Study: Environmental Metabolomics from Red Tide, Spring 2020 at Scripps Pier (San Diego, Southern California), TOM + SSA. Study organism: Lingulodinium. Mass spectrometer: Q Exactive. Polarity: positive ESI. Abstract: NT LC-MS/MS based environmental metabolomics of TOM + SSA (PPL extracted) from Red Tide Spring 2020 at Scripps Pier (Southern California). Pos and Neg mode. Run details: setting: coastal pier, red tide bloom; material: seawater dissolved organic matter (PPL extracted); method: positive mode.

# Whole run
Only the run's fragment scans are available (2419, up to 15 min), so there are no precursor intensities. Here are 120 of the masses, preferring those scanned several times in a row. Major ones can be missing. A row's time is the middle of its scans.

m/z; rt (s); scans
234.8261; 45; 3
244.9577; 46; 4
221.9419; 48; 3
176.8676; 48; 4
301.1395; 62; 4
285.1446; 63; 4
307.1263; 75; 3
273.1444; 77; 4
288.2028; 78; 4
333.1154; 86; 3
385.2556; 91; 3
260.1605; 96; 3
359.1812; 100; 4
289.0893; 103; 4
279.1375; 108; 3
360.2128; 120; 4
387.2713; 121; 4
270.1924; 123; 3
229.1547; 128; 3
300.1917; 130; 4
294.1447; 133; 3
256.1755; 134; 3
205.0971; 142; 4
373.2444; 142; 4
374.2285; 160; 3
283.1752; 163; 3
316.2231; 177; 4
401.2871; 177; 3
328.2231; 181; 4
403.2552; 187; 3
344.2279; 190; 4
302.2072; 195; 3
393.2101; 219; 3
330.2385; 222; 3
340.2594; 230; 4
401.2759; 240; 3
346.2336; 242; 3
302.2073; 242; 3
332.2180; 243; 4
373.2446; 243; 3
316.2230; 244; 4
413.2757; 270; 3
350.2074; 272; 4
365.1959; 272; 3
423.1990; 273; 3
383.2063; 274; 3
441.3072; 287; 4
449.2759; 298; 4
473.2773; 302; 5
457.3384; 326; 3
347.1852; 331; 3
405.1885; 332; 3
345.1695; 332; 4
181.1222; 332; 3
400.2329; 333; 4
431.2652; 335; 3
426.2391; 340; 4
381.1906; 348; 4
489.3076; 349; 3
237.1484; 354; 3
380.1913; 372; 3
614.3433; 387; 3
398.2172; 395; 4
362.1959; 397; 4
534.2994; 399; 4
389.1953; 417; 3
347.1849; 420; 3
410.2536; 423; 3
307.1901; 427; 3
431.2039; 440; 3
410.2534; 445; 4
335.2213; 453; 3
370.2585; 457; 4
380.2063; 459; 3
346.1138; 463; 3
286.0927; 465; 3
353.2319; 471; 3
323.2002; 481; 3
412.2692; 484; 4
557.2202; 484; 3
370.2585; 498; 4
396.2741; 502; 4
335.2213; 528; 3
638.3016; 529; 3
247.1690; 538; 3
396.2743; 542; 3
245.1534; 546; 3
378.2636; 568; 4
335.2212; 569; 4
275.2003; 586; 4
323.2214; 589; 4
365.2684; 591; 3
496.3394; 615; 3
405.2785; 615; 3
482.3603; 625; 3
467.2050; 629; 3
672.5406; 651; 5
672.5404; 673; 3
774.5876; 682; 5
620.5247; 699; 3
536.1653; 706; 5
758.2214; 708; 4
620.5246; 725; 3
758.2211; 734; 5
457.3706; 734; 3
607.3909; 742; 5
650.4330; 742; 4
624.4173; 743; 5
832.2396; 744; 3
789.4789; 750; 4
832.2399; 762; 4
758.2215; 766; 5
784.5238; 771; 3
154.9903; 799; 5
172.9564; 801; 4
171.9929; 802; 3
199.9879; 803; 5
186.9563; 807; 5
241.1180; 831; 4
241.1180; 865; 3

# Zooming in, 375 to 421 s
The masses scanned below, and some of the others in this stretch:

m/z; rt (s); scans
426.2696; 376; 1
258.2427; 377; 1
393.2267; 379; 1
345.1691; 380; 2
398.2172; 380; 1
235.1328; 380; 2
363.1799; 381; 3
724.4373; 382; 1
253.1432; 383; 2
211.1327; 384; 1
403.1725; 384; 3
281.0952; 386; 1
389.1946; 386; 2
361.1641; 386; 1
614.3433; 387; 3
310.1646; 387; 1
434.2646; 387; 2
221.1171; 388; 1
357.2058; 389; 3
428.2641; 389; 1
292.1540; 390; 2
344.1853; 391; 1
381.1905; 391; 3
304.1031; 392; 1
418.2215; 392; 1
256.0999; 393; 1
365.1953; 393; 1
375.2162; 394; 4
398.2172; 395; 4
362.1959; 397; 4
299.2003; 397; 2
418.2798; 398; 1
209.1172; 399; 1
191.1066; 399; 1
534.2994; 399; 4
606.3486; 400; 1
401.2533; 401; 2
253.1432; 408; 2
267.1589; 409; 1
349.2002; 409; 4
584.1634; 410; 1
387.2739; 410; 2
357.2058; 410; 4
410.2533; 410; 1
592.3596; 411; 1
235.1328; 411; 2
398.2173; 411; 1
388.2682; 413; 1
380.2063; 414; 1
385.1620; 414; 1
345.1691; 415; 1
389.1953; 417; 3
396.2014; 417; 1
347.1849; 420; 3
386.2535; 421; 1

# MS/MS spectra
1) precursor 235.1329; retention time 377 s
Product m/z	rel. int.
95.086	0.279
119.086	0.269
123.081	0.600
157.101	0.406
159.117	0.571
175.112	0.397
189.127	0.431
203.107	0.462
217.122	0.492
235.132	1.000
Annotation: The ion is C14H19O3+.
Assigned peaks:
m/z 235.132 precursor
m/z 217.122 C14H17O2+
m/z 203.107 C13H15O2+
m/z 189.127 C13H17O+
m/z 175.112 C12H15O+
m/z 159.117 C12H15+
m/z 157.101 C12H13+
m/z 123.081 C8H11O+
m/z 119.086 C9H11+
m/z 95.086 C7H11+

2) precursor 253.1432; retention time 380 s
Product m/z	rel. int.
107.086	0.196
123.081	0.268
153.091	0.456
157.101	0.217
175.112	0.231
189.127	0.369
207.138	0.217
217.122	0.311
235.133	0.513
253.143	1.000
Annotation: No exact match. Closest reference: artemisinin, CC1CCC2C(C)C(=O)OC3OC4(C)CCC1C32OO4 ([M+H-H2O]+ 265.1434), shifted by -12.0000 (-C). That gives C14H21O4+. The link is tentative.
Assigned peaks:
m/z 253.143 precursor
m/z 235.133 C14H19O3+
m/z 217.122 C14H17O2+
m/z 207.138 C13H19O2+
m/z 189.127 C13H17O+
m/z 175.112 C12H15O+
m/z 153.091 C9H13O2+
m/z 123.081 C8H11O+
m/z 107.086 C8H11+

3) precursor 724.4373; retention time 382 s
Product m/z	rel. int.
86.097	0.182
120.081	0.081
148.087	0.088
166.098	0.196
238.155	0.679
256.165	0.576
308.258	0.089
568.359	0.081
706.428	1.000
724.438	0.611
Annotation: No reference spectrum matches. Tentative formulas, best first: C37H62N3O11+, score 0.76. Top candidate: [M+H]+ of C37H61N3O11. Under C37H62N3O11+: peaks explained: 706.428 C37H60N3O10+, 568.359 C29H50N3O8+, 308.258 C19H34NO2+, 256.165 C12H22N3O3+, 238.155 C12H20N3O2+, 166.098 C8H12N3O+, 148.087 C8H10N3+, 120.081 C8H10N+, 86.097 C5H12N+. Precursor loses H2O to 706.428.

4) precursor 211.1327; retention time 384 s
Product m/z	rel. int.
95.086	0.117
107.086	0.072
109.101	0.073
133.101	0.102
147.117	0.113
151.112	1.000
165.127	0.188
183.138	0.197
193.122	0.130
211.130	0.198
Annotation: Likely formula C12H18O3 ([M+H]+, ion C12H19O3+).
Chance of each structure for C12H18O3 [M+H]+:
Jasmonic acid, CCC=CCC1C(=O)CCC1CC(=O)O: 21%
CCCc1oc(CCC(=O)O)c(C)c1C (in silico): 9%
other: 70%
Assigned peaks:
m/z 193.122 C12H17O2+
m/z 183.138 C11H19O2+
m/z 165.127 C11H17O+
m/z 151.112 C10H15O+
m/z 147.117 C11H15+
m/z 133.101 C10H13+
m/z 109.101 C8H13+
m/z 107.086 C8H11+
m/z 95.086 C7H11+

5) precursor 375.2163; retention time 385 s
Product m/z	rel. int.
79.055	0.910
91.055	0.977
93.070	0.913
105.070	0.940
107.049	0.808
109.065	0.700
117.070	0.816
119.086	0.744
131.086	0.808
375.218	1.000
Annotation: The ion is C22H31O5+.
Assigned peaks:
m/z 375.218 precursor
m/z 131.086 C10H11+
m/z 119.086 C9H11+
m/z 117.070 C9H9+
m/z 109.065 C7H9O+
m/z 107.049 C7H7O+
m/z 105.070 C8H9+
m/z 93.070 C7H9+
m/z 91.055 C7H7+
m/z 79.055 C6H7+

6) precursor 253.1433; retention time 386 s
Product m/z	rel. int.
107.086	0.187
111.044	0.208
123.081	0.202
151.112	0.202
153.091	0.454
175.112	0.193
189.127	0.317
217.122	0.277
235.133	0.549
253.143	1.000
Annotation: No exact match. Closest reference: artemisinin, CC1CCC2C(C)C(=O)OC3OC4(C)CCC1C32OO4 ([M+H-H2O]+ 265.1434), shifted by -12.0000 (-C). Ion formula C14H21O4+. Treat the relationship as a lead only.
Assigned peaks:
m/z 253.143 precursor
m/z 235.133 C14H19O3+
m/z 217.122 C14H17O2+
m/z 189.127 C13H17O+
m/z 175.112 C12H15O+
m/z 153.091 C9H13O2+
m/z 151.112 C10H15O+
m/z 123.081 C8H11O+
m/z 107.086 C8H11+

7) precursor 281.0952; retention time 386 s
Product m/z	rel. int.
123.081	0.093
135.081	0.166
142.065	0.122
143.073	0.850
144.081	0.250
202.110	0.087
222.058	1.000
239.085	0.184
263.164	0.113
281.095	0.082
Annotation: Likely formula C13H16N2O3S ([M+H]+, ion C13H17N2O3S+).
Chance of each structure for C13H16N2O3S [M+H]+:
N-[2-(5-methylsulfonyl-1H-indol-3-yl)ethyl]acetamide, CC(=O)NCCc1c[nH]c2ccc(S(C)(=O)=O)cc12: 43%
other: 57%
Assigned peaks:
m/z 281.095 precursor
m/z 239.085 C11H15N2O2S+
m/z 222.058 C11H12NO2S+
m/z 144.081 C10H10N+
m/z 143.073 C10H9N+•
m/z 142.065 C10H8N+
m/z 135.081 C9H11O+
m/z 123.081 C8H11O+

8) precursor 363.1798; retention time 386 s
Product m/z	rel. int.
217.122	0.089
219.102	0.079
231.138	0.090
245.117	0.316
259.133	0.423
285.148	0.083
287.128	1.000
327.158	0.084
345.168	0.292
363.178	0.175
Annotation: Likely formula C20H26O6 ([M+H]+, ion C20H27O6+).
Assigned peaks:
m/z 363.178 precursor
m/z 287.128 C17H19O4+
m/z 285.148 C18H21O3+
m/z 259.133 C16H19O3+
m/z 245.117 C15H17O3+
m/z 231.138 C15H19O2+
m/z 219.102 C13H15O3+
m/z 217.122 C14H17O2+

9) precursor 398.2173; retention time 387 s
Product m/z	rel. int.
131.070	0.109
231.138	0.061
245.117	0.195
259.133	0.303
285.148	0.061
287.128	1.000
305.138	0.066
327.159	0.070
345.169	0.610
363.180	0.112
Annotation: Likely formula C20H28O7 ([M+NH4]+, ion C20H32NO7+).
Assigned peaks:
m/z 363.180 C20H27O6+
m/z 345.169 C20H25O5+
m/z 327.159 C20H23O4+
m/z 305.138 C17H21O5+
m/z 287.128 C17H19O4+
m/z 285.148 C18H21O3+
m/z 231.138 C15H19O2+
m/z 131.070 C6H11O3+

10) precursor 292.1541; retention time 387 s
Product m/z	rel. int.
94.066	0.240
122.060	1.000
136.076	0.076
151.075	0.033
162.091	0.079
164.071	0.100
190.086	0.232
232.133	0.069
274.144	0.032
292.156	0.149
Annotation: The ion is C16H22NO4+.
Assigned peaks:
m/z 292.156 precursor
m/z 232.133 C14H18NO2+
m/z 190.086 C11H12NO2+
m/z 164.071 C9H10NO2+
m/z 162.091 C10H12NO+
m/z 136.076 C8H10NO+
m/z 122.060 C7H8NO+
m/z 94.066 C6H8N+

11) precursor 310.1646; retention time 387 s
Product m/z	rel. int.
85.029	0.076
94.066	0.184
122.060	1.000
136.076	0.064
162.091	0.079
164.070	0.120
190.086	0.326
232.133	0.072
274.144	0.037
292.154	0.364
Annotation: The ion is C16H24NO5+.
Assigned peaks:
m/z 292.154 C16H22NO4+
m/z 232.133 C14H18NO2+
m/z 190.086 C11H12NO2+
m/z 164.070 C9H10NO2+
m/z 162.091 C10H12NO+
m/z 136.076 C8H10NO+
m/z 122.060 C7H8NO+
m/z 94.066 C6H8N+
m/z 85.029 C4H5O2+

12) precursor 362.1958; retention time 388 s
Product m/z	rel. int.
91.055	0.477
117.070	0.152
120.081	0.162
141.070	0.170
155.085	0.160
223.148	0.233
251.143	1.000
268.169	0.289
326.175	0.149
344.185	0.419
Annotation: The ion is C20H28NO5+.
Assigned peaks:
m/z 344.185 C20H26NO4+
m/z 326.175 C20H24NO3+
m/z 268.169 C18H22NO+
m/z 251.143 C18H19O+
m/z 223.148 C17H19+
m/z 155.085 C12H11+
m/z 141.070 C11H9+
m/z 120.081 C8H10N+
m/z 117.070 C9H9+
m/z 91.055 C7H7+

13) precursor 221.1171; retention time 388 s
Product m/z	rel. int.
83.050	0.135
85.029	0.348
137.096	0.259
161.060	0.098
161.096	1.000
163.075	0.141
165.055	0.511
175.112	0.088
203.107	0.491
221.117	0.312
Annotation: The ion is C13H17O3+.
Assigned peaks:
m/z 221.117 precursor
m/z 203.107 C13H15O2+
m/z 175.112 C12H15O+
m/z 165.055 C9H9O3+
m/z 163.075 C10H11O2+
m/z 161.096 C11H13O+
m/z 161.060 C10H9O2+
m/z 137.096 C9H13O+
m/z 85.029 C4H5O2+
m/z 83.050 C5H7O+

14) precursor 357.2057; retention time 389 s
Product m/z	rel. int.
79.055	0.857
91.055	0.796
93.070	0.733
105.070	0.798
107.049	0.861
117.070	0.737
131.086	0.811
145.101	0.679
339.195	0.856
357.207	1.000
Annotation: The ion is C22H29O4+.
Assigned peaks:
m/z 357.207 precursor
m/z 339.195 C22H27O3+
m/z 145.101 C11H13+
m/z 131.086 C10H11+
m/z 117.070 C9H9+
m/z 107.049 C7H7O+
m/z 105.070 C8H9+
m/z 93.070 C7H9+
m/z 91.055 C7H7+
m/z 79.055 C6H7+

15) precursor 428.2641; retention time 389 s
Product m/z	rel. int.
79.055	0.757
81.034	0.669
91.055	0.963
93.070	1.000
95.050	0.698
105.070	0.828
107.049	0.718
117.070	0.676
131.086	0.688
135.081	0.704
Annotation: The ion is C22H38NO7+.
Assigned peaks:
m/z 135.081 C9H11O+
m/z 131.086 C10H11+
m/z 117.070 C9H9+
m/z 107.049 C7H7O+
m/z 105.070 C8H9+
m/z 95.050 C6H7O+
m/z 93.070 C7H9+
m/z 91.055 C7H7+
m/z 81.034 C5H5O+
m/z 79.055 C6H7+

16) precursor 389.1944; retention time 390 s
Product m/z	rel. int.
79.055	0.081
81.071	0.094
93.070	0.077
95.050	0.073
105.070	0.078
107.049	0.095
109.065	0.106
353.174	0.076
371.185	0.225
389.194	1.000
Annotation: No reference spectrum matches. No confident formula. Precursor loses H2O to 371.185, 2 H2O to 353.174. Low-mass fragments fit 109.065 C7H9O+, 107.049 C7H7O+, 105.070 C8H9+, 95.050 C6H7O+, 93.070 C7H9+, 79.055 C6H7+.

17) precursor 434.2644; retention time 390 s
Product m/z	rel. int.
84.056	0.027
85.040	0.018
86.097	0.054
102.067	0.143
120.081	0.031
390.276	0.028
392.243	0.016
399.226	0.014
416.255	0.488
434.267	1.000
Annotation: Likely formula C23H35N3O5 ([M+H]+, ion C23H36N3O5+).
Assigned peaks:
m/z 434.267 precursor
m/z 416.255 C23H34N3O4+
m/z 390.276 C22H36N3O3+
m/z 120.081 C8H10N+
m/z 102.067 C3H8N3O+
m/z 86.097 C5H12N+
m/z 84.056 C3H6N3+

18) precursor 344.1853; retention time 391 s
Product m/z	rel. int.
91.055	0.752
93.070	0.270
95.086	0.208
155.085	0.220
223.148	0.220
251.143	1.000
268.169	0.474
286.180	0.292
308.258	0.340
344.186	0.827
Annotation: The ion is C20H26NO4+.
Assigned peaks:
m/z 344.186 precursor
m/z 286.180 C18H24NO2+
m/z 268.169 C18H22NO+
m/z 251.143 C18H19O+
m/z 223.148 C17H19+
m/z 155.085 C12H11+
m/z 95.086 C7H11+
m/z 93.070 C7H9+
m/z 91.055 C7H7+

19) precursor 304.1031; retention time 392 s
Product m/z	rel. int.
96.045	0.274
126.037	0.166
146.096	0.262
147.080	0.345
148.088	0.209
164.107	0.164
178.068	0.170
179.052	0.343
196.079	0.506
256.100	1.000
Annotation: Likely formula C13H21NO3S2 ([M+H]+, ion C13H22NO3S2+).
Assigned peaks:
m/z 256.100 C12H18NO3S+
m/z 196.079 C10H14NOS+
m/z 179.052 C10H11OS+
m/z 178.068 C10H12NS+
m/z 164.107 C10H14NO+
m/z 148.088 C10H12O+•
m/z 147.080 C10H11O+
m/z 146.096 C10H12N+
m/z 126.037 C6H8NS+
m/z 96.045 C5H6NO+

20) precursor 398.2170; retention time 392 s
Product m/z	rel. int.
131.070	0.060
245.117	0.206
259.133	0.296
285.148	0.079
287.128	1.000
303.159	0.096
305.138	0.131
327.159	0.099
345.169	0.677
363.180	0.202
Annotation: Likely formula C20H28O7 ([M+NH4]+, ion C20H32NO7+).
Assigned peaks:
m/z 363.180 C20H27O6+
m/z 345.169 C20H25O5+
m/z 327.159 C20H23O4+
m/z 305.138 C17H21O5+
m/z 303.159 C18H23O4+
m/z 287.128 C17H19O4+
m/z 285.148 C18H21O3+
m/z 131.070 C6H11O3+

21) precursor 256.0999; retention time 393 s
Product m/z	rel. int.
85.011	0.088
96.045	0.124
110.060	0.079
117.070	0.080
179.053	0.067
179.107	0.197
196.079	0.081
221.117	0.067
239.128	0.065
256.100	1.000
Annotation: Likely formula C12H17NO3S ([M+H]+, ion C12H18NO3S+).
Assigned peaks:
m/z 256.100 precursor
m/z 196.079 C10H14NOS+
m/z 179.107 C11H15O2+
m/z 179.053 C10H11OS+
m/z 117.070 C9H9+
m/z 110.060 C6H8NO+
m/z 96.045 C5H6NO+
m/z 85.011 C4H5S+

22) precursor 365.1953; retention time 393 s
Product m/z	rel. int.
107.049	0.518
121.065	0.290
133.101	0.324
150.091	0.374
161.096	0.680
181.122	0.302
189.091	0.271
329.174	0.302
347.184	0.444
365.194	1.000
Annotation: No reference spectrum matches. No confident formula. Precursor loses 2 H2O to 329.174. Low-mass fragments fit 150.091 C9H12NO+, 133.101 C10H13+, 121.065 C8H9O+, 107.049 C7H7O+.

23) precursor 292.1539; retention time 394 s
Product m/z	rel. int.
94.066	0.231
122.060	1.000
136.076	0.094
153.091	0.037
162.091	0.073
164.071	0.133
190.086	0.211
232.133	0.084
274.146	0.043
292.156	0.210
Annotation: Likely formula C16H21NO4 ([M+H]+, ion C16H22NO4+).
Assigned peaks:
m/z 292.156 precursor
m/z 232.133 C14H18NO2+
m/z 190.086 C11H12NO2+
m/z 164.071 C9H10NO2+
m/z 162.091 C10H12NO+
m/z 136.076 C8H10NO+
m/z 122.060 C7H8NO+
m/z 94.066 C6H8N+

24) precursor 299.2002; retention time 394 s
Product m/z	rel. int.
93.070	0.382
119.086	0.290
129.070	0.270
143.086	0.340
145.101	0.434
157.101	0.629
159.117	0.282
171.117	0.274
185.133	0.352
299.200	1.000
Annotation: The ion is C20H27O2+.
Assigned peaks:
m/z 299.200 precursor
m/z 185.133 C14H17+
m/z 171.117 C13H15+
m/z 159.117 C12H15+
m/z 157.101 C12H13+
m/z 145.101 C11H13+
m/z 143.086 C11H11+
m/z 129.070 C10H9+
m/z 119.086 C9H11+
m/z 93.070 C7H9+

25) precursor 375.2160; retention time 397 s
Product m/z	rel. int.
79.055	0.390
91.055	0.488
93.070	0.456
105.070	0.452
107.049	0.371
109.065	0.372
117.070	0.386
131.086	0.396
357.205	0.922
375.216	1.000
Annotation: The ion is C22H31O5+.
Assigned peaks:
m/z 375.216 precursor
m/z 131.086 C10H11+
m/z 117.070 C9H9+
m/z 109.065 C7H9O+
m/z 107.049 C7H7O+
m/z 105.070 C8H9+
m/z 93.070 C7H9+
m/z 91.055 C7H7+
m/z 79.055 C6H7+

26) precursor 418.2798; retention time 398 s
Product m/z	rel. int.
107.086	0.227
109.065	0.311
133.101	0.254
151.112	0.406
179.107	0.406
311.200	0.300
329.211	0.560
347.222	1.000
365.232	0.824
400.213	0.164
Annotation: Likely formula C21H36O7 ([M+NH4]+, ion C21H40NO7+).
Assigned peaks:
m/z 365.232 C21H33O5+
m/z 347.222 C21H31O4+
m/z 329.211 C21H29O3+
m/z 179.107 C11H15O2+
m/z 151.112 C10H15O+
m/z 133.101 C10H13+
m/z 109.065 C7H9O+
m/z 107.086 C8H11+

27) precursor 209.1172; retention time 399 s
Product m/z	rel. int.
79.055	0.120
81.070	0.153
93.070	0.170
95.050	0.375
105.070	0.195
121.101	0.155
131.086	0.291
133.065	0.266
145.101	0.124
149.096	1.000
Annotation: The ion is C12H17O3+.
Assigned peaks:
m/z 149.096 C10H13O+
m/z 145.101 C11H13+
m/z 133.065 C9H9O+
m/z 131.086 C10H11+
m/z 121.101 C9H13+
m/z 105.070 C8H9+
m/z 95.050 C6H7O+
m/z 93.070 C7H9+
m/z 81.070 C6H9+
m/z 79.055 C6H7+

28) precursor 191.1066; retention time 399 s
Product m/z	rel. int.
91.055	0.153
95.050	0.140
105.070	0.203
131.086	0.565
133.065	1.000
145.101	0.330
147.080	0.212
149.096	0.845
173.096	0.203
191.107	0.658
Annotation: The ion is C12H15O2+.
Chance of each structure for C12H16O3 [M+H-H2O]+:
CC(=O)CCCC=CC1CC=CC(=O)O1 (in silico): 4%
1-[(2R,5S)-5-(furan-3-yl)-2-methyloxolan-2-yl]propan-2-one, CC(=O)CC1(C)CCC(c2ccoc2)O1: 4%
2-[4-oxo-5-[(Z)-pent-2-enyl]cyclopent-2-en-1-yl]acetic acid, CCC=CCC1C(=O)C=CC1CC(=O)O: 4%
other: 88%
Assigned peaks:
m/z 191.107 precursor
m/z 173.096 C12H13O+
m/z 149.096 C10H13O+
m/z 147.080 C10H11O+
m/z 145.101 C11H13+
m/z 133.065 C9H9O+
m/z 131.086 C10H11+
m/z 105.070 C8H9+
m/z 95.050 C6H7O+
m/z 91.055 C7H7+

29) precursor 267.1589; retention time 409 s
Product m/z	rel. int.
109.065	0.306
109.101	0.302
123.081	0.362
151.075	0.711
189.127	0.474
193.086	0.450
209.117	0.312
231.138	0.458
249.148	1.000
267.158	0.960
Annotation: The ion is C15H23O4+.
Assigned peaks:
m/z 267.158 precursor
m/z 249.148 C15H21O3+
m/z 231.138 C15H19O2+
m/z 209.117 C12H17O3+
m/z 193.086 C11H13O3+
m/z 189.127 C13H17O+
m/z 151.075 C9H11O2+
m/z 123.081 C8H11O+
m/z 109.101 C8H13+
m/z 109.065 C7H9O+

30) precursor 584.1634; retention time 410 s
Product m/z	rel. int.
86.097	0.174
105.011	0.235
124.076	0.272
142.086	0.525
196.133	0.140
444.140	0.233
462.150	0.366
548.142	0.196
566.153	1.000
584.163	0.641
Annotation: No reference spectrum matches. Tentative formulas, best first: C29H27N3NaO9+, score 0.70. Top candidate: [M+Na]+ of C29H27N3O9. Under C29H27N3NaO9+: fragments: 566.153 C29H25N3NaO8+, 196.133 C11H18NO2+, 142.086 C7H12NO2+, 124.076 C7H10NO+, 86.097 C5H12N+. Precursor loses H2O to 566.153, 2 H2O to 548.142.

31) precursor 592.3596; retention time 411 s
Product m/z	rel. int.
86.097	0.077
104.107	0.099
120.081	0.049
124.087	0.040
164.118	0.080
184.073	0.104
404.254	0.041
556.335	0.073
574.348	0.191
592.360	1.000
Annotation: Tentative composition C29H55NO9P+. The call may need more than this one scan.

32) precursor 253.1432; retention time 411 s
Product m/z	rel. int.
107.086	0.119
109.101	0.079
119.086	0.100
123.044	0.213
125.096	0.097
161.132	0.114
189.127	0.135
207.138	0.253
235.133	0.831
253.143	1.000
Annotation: Likely formula C14H20O4 ([M+H]+, ion C14H21O4+).
Assigned peaks:
m/z 253.143 precursor
m/z 235.133 C14H19O3+
m/z 207.138 C13H19O2+
m/z 189.127 C13H17O+
m/z 161.132 C12H17+
m/z 125.096 C8H13O+
m/z 123.044 C7H7O2+
m/z 119.086 C9H11+
m/z 109.101 C8H13+
m/z 107.086 C8H11+

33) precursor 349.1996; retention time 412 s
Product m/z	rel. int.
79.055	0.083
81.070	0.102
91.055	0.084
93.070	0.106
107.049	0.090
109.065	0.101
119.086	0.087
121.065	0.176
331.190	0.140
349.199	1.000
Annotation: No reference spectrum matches. Tentative formulas, best first: C20H29O5+, score 0.88; C19H26N4NaO+, score 0.09. Under C20H29O5+: peaks explained: 331.190 C20H27O4+, 121.065 C8H9O+, 119.086 C9H11+, 109.065 C7H9O+, 107.049 C7H7O+, 93.070 C7H9+, 91.055 C7H7+, 81.070 C6H9+, 79.055 C6H7+. Precursor loses H2O to 331.190.

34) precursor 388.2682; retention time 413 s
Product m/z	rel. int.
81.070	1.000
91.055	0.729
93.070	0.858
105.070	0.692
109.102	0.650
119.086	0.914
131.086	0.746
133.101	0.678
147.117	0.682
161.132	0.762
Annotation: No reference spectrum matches. Tentative formulas, best first: C20H38NO6+, score 0.51. Under C20H38NO6+: assigned ions: 161.132 C12H17+, 147.117 C11H15+, 133.101 C10H13+, 131.086 C10H11+, 119.086 C9H11+, 109.102 C8H13+, 105.070 C8H9+, 93.070 C7H9+, 91.055 C7H7+, 81.070 C6H9+.

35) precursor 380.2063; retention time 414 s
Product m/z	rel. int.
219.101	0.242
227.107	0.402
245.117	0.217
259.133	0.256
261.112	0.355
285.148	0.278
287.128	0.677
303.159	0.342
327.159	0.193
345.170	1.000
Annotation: Likely formula C20H26O6 ([M+NH4]+, ion C20H30NO6+).
Assigned peaks:
m/z 345.170 C20H25O5+
m/z 327.159 C20H23O4+
m/z 303.159 C18H23O4+
m/z 287.128 C17H19O4+
m/z 285.148 C18H21O3+
m/z 261.112 C15H17O4+
m/z 259.133 C16H19O3+
m/z 245.117 C15H17O3+
m/z 219.101 C13H15O3+

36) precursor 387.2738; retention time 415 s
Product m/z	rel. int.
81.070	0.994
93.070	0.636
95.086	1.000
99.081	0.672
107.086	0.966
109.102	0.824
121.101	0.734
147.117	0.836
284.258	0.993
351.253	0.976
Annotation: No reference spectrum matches. No confident formula. Precursor loses 2 H2O to 351.253. Low-mass fragments fit 147.117 C11H15+, 121.101 C9H13+, 109.102 C8H13+, 107.086 C8H11+, 99.081 C6H11O+, 95.086 C7H11+, 93.070 C7H9+, 81.070 C6H9+.

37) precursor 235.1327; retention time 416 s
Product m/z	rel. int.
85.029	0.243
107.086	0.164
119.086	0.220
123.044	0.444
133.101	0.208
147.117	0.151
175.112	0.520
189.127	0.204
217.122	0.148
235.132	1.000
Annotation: Appears at about the same time as scan 32, and the two masses fit one molecule, C14H20O4, as [M+H]+ there and [M+H-H2O]+ here. The ion is then C14H19O3+.
Assigned peaks:
m/z 235.132 precursor
m/z 217.122 C14H17O2+
m/z 189.127 C13H17O+
m/z 175.112 C12H15O+
m/z 147.117 C11H15+
m/z 133.101 C10H13+
m/z 123.044 C7H7O2+
m/z 119.086 C9H11+
m/z 107.086 C8H11+
m/z 85.029 C4H5O2+

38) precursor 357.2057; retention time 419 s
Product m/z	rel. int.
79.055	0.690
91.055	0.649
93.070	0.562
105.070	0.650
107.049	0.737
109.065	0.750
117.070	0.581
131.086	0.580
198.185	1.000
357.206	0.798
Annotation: The ion is C22H29O4+.
Assigned peaks:
m/z 357.206 precursor
m/z 131.086 C10H11+
m/z 117.070 C9H9+
m/z 109.065 C7H9O+
m/z 107.049 C7H7O+
m/z 105.070 C8H9+
m/z 93.070 C7H9+
m/z 91.055 C7H7+
m/z 79.055 C6H7+

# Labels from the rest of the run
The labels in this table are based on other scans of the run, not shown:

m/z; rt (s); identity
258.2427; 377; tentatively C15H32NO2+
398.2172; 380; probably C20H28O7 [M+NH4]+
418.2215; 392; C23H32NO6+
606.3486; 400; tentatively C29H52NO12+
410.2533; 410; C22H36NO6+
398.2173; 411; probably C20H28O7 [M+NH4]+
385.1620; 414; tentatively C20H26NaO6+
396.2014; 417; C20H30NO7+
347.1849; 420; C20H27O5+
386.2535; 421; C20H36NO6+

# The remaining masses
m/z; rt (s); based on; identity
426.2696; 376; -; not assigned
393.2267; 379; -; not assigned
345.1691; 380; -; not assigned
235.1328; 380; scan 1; C14H19O3+
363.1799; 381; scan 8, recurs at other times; probably C20H26O6 [M+H]+ (perhaps background, or a peak's tail)
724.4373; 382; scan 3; not assigned
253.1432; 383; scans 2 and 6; C14H21O4+
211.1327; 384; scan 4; probably C12H18O3 [M+H]+
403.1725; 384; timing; probably [M+Na]+ of the molecule that gives 398.2172 (C20H28O7)
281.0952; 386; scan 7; probably C13H16N2O3S [M+H]+
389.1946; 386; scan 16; not assigned
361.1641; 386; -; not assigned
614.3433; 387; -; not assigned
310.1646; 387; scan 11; C16H24NO5+
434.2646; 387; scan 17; probably C23H35N3O5 [M+H]+
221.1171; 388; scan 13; C13H17O3+
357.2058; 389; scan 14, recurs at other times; C22H29O4+ (perhaps background, or a peak's tail)
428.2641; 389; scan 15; C22H38NO7+
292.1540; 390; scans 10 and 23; probably C16H21NO4 [M+H]+
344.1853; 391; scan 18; C20H26NO4+
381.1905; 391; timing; probably [M+H]+ of the molecule that gives 398.2172 (C20H28O7)
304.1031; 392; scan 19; probably C13H21NO3S2 [M+H]+
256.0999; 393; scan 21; probably C12H17NO3S [M+H]+
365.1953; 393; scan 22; not assigned
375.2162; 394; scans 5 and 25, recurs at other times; C22H31O5+ (perhaps background, or a peak's tail)
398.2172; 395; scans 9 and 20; probably C20H28O7 [M+NH4]+
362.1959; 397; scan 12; C20H28NO5+
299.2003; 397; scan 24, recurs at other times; C20H27O2+ (perhaps background, or a peak's tail)
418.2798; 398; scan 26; probably C21H36O7 [M+NH4]+
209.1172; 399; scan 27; C12H17O3+
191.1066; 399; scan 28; C12H15O2+
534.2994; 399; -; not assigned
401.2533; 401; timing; probably [M+H]+ of the molecule that gives 418.2798 (C21H36O7)
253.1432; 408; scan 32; probably C14H20O4 [M+H]+
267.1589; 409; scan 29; C15H23O4+
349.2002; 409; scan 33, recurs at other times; not assigned (perhaps background, or a peak's tail)
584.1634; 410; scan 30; not assigned
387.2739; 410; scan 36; not assigned
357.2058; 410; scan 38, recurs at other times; C22H29O4+ (perhaps background, or a peak's tail)
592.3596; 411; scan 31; tentatively C29H55NO9P+
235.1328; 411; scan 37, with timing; probably [M+H-H2O]+ of the molecule that gives 253.1432 (C14H20O4)
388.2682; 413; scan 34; not assigned
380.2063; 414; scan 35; probably C20H26O6 [M+NH4]+
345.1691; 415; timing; probably [M+H-2H2O]+ of the molecule that gives 398.2173 (C20H28O7)
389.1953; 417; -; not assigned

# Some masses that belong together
- At 380 s, 2 masses probably come from one molecule, C20H28O7: 398.2172 [M+NH4]+ and 403.1725 [M+Na]+.
- At 395 s, 2 masses probably come from one molecule, C20H28O7: 398.2172 [M+NH4]+ and 381.1905 [M+H]+.
- At 398 s, 2 masses probably come from one molecule, C21H36O7: 418.2798 [M+NH4]+ and 401.2533 [M+H]+.
- At 408 s, 2 masses probably come from one molecule, C14H20O4: 253.1432 [M+H]+ and 235.1328 [M+H-H2O]+.
- At 411 s, 2 masses probably come from one molecule, C20H28O7: 398.2173 [M+NH4]+ and 345.1691 [M+H-2H2O]+.